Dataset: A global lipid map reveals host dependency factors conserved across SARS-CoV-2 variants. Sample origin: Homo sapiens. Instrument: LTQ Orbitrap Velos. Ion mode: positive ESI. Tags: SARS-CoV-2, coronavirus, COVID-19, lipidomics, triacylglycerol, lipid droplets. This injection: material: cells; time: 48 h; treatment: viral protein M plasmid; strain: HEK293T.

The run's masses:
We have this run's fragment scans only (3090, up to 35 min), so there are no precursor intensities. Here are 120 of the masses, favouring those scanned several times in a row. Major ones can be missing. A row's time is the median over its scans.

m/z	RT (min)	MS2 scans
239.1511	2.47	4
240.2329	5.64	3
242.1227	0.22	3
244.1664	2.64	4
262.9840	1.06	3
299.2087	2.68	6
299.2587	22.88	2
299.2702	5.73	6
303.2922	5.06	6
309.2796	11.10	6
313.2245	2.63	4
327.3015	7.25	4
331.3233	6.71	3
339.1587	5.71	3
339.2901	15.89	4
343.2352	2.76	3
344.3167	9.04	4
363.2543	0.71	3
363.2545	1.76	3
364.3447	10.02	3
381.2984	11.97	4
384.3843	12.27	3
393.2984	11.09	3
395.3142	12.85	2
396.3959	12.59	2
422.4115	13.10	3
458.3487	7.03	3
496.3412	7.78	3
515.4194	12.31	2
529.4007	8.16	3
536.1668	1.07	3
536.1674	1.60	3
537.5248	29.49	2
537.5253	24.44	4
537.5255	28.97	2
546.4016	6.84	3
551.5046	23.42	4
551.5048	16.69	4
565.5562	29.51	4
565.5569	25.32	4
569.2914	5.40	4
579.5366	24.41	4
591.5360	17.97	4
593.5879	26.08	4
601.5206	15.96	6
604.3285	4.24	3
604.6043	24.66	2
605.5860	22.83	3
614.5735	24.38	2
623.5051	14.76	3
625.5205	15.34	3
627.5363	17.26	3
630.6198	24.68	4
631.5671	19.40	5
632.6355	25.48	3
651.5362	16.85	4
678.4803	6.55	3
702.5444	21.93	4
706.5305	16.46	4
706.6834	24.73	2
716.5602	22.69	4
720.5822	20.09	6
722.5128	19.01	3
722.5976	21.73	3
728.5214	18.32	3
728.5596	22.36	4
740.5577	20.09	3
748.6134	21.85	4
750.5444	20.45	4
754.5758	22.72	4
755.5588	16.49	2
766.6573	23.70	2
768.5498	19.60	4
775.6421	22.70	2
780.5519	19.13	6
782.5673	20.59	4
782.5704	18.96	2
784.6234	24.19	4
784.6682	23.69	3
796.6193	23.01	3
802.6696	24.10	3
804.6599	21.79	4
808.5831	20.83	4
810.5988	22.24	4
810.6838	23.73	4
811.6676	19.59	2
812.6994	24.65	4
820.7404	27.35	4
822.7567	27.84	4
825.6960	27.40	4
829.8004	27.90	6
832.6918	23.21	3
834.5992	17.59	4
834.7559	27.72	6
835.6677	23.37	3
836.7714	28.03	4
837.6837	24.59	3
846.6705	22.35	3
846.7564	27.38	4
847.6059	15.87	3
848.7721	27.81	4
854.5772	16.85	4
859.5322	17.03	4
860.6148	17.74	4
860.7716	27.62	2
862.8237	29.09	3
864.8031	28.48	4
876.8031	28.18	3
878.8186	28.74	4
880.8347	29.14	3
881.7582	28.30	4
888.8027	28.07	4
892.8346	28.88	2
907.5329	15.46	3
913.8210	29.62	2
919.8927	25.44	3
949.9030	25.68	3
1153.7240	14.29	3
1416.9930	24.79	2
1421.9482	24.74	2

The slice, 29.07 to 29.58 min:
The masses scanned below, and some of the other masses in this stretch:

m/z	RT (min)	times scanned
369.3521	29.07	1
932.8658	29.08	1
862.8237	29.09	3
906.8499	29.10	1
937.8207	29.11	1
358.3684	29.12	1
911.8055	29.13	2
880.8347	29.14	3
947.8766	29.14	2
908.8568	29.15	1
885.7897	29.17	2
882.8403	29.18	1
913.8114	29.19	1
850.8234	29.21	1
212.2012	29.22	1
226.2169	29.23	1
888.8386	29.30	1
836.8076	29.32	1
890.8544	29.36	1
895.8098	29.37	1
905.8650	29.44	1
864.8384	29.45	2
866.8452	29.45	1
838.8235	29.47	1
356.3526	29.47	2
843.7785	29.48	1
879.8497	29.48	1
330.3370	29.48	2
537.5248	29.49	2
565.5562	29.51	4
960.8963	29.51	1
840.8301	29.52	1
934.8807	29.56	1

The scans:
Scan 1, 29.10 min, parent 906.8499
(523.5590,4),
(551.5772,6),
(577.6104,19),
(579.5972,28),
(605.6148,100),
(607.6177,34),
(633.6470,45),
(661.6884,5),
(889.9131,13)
Tentative composition C57H112NO6+. This scan alone may not settle the call.
Annotated peaks:
m/z 661.6884 C45H89O2+
m/z 551.5772 C37H75O2+

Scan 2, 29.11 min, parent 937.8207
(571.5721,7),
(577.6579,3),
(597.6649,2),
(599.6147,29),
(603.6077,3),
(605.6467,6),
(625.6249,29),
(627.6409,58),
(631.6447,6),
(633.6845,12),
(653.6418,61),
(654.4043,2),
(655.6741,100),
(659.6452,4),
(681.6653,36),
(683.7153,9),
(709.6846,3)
C59H110NaO6+; most likely C59H110O6 as [M+Na]+. No structure assigned. This scan alone may not settle the call.
Annotated peaks:
m/z 627.6409 C42H84NaO+
m/z 625.6249 C42H82NaO+
m/z 599.6147 C42H79O+

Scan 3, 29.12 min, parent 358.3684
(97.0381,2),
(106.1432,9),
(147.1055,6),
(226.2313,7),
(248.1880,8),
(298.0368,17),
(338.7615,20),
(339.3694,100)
Tentative composition C22H48NO2+.

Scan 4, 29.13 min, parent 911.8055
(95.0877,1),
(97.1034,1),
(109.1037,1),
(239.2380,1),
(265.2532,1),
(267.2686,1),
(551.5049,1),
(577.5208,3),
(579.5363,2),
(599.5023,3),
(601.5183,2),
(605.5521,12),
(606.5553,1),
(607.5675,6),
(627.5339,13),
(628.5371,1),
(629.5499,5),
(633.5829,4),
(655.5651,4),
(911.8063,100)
C57H108NaO6+; most likely C57H108O6 as [M+Na]+. No structure assigned.
Annotated peaks:
m/z 911.8063 C57H108NaO6+ (precursor)
m/z 655.5651 C41H76NaO4+
m/z 627.5339 C39H72NaO4+
m/z 599.5023 C37H68NaO4+
m/z 577.5208 C37H69O4+
m/z 267.2686 C18H35O+
m/z 265.2532 C18H33O+
m/z 239.2380 C16H31O+

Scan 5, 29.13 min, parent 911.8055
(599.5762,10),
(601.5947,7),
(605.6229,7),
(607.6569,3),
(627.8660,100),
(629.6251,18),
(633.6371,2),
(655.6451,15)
The ion is C57H108NaO6+. This scan alone may not settle the call. Some main peaks are unassigned, so the spectrum may be mixed.

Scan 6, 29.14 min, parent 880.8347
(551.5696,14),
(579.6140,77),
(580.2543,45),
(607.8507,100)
Tentative composition C55H110NO6+. This scan alone may not settle the call. Some main peaks are unassigned, so the spectrum may be mixed.

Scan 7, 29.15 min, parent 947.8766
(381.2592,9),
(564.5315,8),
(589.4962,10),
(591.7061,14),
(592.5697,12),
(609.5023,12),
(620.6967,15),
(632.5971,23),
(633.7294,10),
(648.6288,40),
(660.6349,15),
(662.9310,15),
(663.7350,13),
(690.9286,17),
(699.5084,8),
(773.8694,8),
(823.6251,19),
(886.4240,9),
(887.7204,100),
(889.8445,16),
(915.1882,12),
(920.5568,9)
The ion is C59H115N2O6+. Another ion of the same compound would help confirm this.

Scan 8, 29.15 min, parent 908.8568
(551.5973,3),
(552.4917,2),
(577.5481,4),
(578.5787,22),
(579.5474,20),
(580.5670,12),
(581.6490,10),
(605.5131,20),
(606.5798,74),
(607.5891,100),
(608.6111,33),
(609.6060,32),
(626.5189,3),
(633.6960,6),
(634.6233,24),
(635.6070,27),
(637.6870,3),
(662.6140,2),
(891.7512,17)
The ion is C57H112NO6+. What was isolated is the M+2 isotope of that ion.

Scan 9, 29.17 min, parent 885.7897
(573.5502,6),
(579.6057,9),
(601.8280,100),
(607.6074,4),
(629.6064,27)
The ion is C55H106NaO6+. This scan alone may not settle the call. Some main peaks are unassigned, so the spectrum may be mixed.

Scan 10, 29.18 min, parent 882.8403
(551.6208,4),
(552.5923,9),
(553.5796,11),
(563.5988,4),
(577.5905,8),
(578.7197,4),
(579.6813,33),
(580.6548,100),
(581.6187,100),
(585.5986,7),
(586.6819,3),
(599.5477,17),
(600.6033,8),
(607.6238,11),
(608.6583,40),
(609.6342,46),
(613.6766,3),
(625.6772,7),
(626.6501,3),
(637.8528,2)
The ion is C55H110NO6+. What was isolated is the M+2 isotope of that ion.

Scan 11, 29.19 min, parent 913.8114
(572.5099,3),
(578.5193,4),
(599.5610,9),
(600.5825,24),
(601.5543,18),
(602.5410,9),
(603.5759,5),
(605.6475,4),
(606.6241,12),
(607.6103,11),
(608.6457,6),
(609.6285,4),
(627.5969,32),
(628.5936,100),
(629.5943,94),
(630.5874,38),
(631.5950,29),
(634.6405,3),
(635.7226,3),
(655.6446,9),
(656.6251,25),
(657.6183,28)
Tentative composition C57H108NaO6+. What was isolated is the M+2 isotope of that ion.

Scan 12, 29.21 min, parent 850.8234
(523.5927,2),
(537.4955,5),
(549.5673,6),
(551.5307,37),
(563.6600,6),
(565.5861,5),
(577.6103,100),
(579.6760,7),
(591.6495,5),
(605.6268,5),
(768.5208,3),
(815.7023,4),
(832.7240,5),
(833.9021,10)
Tentative composition C54H108NO5+.

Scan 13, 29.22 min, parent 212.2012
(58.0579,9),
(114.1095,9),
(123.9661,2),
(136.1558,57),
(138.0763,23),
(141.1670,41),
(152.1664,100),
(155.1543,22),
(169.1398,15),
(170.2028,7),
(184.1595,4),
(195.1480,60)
Tentative composition C13H26NO+. Some main peaks are unassigned, so the spectrum may be mixed.

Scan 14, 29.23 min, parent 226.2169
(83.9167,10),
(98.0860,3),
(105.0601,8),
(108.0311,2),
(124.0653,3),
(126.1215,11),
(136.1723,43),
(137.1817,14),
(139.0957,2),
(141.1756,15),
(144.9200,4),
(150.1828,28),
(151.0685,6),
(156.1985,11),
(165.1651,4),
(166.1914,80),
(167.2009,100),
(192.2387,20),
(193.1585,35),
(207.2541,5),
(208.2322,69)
Tentative composition C14H28NO+. This scan alone may not settle the call. Some main peaks are unassigned, so the spectrum may be mixed.

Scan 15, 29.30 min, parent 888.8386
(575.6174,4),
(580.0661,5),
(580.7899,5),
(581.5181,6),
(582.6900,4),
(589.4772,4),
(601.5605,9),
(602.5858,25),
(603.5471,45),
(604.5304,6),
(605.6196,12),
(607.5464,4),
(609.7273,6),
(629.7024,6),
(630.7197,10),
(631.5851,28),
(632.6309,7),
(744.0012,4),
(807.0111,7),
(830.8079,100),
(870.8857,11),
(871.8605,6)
Tentative composition C57H110NO5+.
Annotated peaks:
m/z 604.5304 C38H70NO4+
m/z 602.5858 C40H76NO2+
m/z 581.5181 C36H69O5+

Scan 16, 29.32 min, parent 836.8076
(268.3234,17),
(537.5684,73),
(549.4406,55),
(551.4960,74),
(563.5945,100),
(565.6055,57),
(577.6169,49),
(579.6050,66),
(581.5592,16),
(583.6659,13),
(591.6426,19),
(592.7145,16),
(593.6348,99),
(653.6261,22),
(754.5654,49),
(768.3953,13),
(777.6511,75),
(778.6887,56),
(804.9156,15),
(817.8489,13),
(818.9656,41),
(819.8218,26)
Tentative composition C53H106NO5+.

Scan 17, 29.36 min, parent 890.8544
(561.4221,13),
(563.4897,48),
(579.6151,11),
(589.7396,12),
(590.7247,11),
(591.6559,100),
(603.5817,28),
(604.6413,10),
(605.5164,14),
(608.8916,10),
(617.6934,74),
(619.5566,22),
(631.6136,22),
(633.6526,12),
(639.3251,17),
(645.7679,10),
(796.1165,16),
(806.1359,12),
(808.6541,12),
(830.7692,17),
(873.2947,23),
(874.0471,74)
Tentative composition C57H112NO5+.

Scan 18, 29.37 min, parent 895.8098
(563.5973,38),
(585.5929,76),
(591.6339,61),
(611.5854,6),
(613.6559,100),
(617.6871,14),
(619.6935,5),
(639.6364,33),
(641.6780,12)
Tentative composition C57H108NaO5+. Another ion of the same compound would help confirm this.

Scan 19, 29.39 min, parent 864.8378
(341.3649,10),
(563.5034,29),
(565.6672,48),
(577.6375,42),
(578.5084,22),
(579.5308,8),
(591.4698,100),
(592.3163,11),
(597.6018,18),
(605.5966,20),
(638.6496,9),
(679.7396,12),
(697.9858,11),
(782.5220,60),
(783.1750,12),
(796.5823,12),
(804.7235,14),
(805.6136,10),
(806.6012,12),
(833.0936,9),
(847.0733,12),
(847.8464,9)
Tentative composition C55H110NO5+. This scan alone may not settle the call.

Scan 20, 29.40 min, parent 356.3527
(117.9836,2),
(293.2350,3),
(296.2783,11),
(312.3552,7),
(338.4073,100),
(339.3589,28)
The ion is C22H46NO2+. Some main peaks are unassigned, so the spectrum may be mixed.

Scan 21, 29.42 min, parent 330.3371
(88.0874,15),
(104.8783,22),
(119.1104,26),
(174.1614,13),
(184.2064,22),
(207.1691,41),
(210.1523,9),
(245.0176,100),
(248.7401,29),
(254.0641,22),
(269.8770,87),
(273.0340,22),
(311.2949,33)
The ion is C20H44NO2+. Some main peaks are unassigned, so the spectrum may be mixed.

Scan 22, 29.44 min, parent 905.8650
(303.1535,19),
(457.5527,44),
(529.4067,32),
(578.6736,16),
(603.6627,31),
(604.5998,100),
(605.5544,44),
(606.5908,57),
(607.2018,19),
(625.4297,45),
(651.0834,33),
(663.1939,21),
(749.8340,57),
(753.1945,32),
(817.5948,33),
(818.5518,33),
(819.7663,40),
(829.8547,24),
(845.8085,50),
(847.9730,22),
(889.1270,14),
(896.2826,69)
Tentative composition C57H113N2O5+. Another ion of the same compound would help confirm this.

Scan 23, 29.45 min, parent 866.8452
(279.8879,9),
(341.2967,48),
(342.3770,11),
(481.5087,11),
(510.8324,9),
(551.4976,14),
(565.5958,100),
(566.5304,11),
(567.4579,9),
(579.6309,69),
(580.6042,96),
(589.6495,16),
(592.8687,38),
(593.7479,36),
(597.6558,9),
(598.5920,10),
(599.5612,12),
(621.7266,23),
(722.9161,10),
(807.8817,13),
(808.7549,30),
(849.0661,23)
Tentative composition C55H110NO5+. What was isolated is the M+2 isotope of that ion.

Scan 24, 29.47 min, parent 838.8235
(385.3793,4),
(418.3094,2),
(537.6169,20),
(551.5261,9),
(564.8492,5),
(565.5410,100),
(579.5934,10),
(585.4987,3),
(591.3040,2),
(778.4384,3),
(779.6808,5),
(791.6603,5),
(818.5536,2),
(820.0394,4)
Tentative composition C53H108NO5+. This scan alone may not settle the call.

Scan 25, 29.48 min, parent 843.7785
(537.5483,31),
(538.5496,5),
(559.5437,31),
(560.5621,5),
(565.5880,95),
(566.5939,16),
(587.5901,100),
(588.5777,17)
Tentative composition C53H104NaO5+. Another ion of the same compound would help confirm this.

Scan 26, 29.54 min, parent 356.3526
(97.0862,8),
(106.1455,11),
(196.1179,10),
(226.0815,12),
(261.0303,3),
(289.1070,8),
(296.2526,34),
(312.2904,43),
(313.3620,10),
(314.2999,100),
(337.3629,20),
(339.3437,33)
The ion is C22H46NO2+. Some main peaks are unassigned, so the spectrum may be mixed.

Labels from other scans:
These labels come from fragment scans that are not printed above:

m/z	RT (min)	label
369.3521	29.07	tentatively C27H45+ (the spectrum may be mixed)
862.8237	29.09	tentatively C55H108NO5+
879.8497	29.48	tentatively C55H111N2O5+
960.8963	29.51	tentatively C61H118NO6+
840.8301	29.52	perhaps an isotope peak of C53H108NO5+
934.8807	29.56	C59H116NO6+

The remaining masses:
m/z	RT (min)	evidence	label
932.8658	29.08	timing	probably [M+NH4]+ of the molecule that gives 937.8207 (C59H110O6)
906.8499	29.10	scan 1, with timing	probably [M+NH4]+ of the molecule that gives 911.8055 (C57H108O6)
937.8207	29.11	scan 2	probably C59H110O6 [M+Na]+
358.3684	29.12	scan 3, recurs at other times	tentatively C22H48NO2+ (perhaps background, or a peak's tail)
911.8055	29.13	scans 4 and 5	probably C57H108O6 [M+Na]+
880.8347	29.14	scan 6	tentatively C55H110NO6+ (the spectrum may be mixed)
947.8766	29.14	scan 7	probably C59H115N2O6+
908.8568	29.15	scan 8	perhaps an isotope peak of C57H112NO6+
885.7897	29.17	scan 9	probably C55H106NaO6+ (the spectrum may be mixed)
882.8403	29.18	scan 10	perhaps an isotope peak of C55H110NO6+
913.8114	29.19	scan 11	perhaps an isotope peak of C57H108NaO6+
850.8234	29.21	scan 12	tentatively C54H108NO5+
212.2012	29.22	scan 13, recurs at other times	tentatively C13H26NO+ (the spectrum may be mixed) (perhaps background, or a peak's tail)
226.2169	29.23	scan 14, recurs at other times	tentatively C14H28NO+ (the spectrum may be mixed) (perhaps background, or a peak's tail)
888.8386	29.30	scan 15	tentatively C57H110NO5+
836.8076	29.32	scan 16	tentatively C53H106NO5+
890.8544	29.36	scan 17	tentatively C57H112NO5+
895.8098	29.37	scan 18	tentatively C57H108NaO5+
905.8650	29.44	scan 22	tentatively C57H113N2O5+
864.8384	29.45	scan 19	tentatively C55H110NO5+
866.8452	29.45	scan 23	perhaps an isotope peak of C55H110NO5+
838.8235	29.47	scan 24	tentatively C53H108NO5+
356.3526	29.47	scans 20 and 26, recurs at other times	probably C22H46NO2+ (the spectrum may be mixed) (perhaps background, or a peak's tail)
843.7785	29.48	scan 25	tentatively C53H104NaO5+
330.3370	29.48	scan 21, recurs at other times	probably C20H44NO2+ (the spectrum may be mixed) (perhaps background, or a peak's tail)
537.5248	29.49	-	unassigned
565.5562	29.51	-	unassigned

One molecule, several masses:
- At 29.11 min, 2 masses probably come from one molecule, C59H110O6: 937.8207 [M+Na]+ and 932.8658 [M+NH4]+.
- At 29.13 min, 2 masses probably come from one molecule, C57H108O6: 911.8055 [M+Na]+ and 906.8499 [M+NH4]+.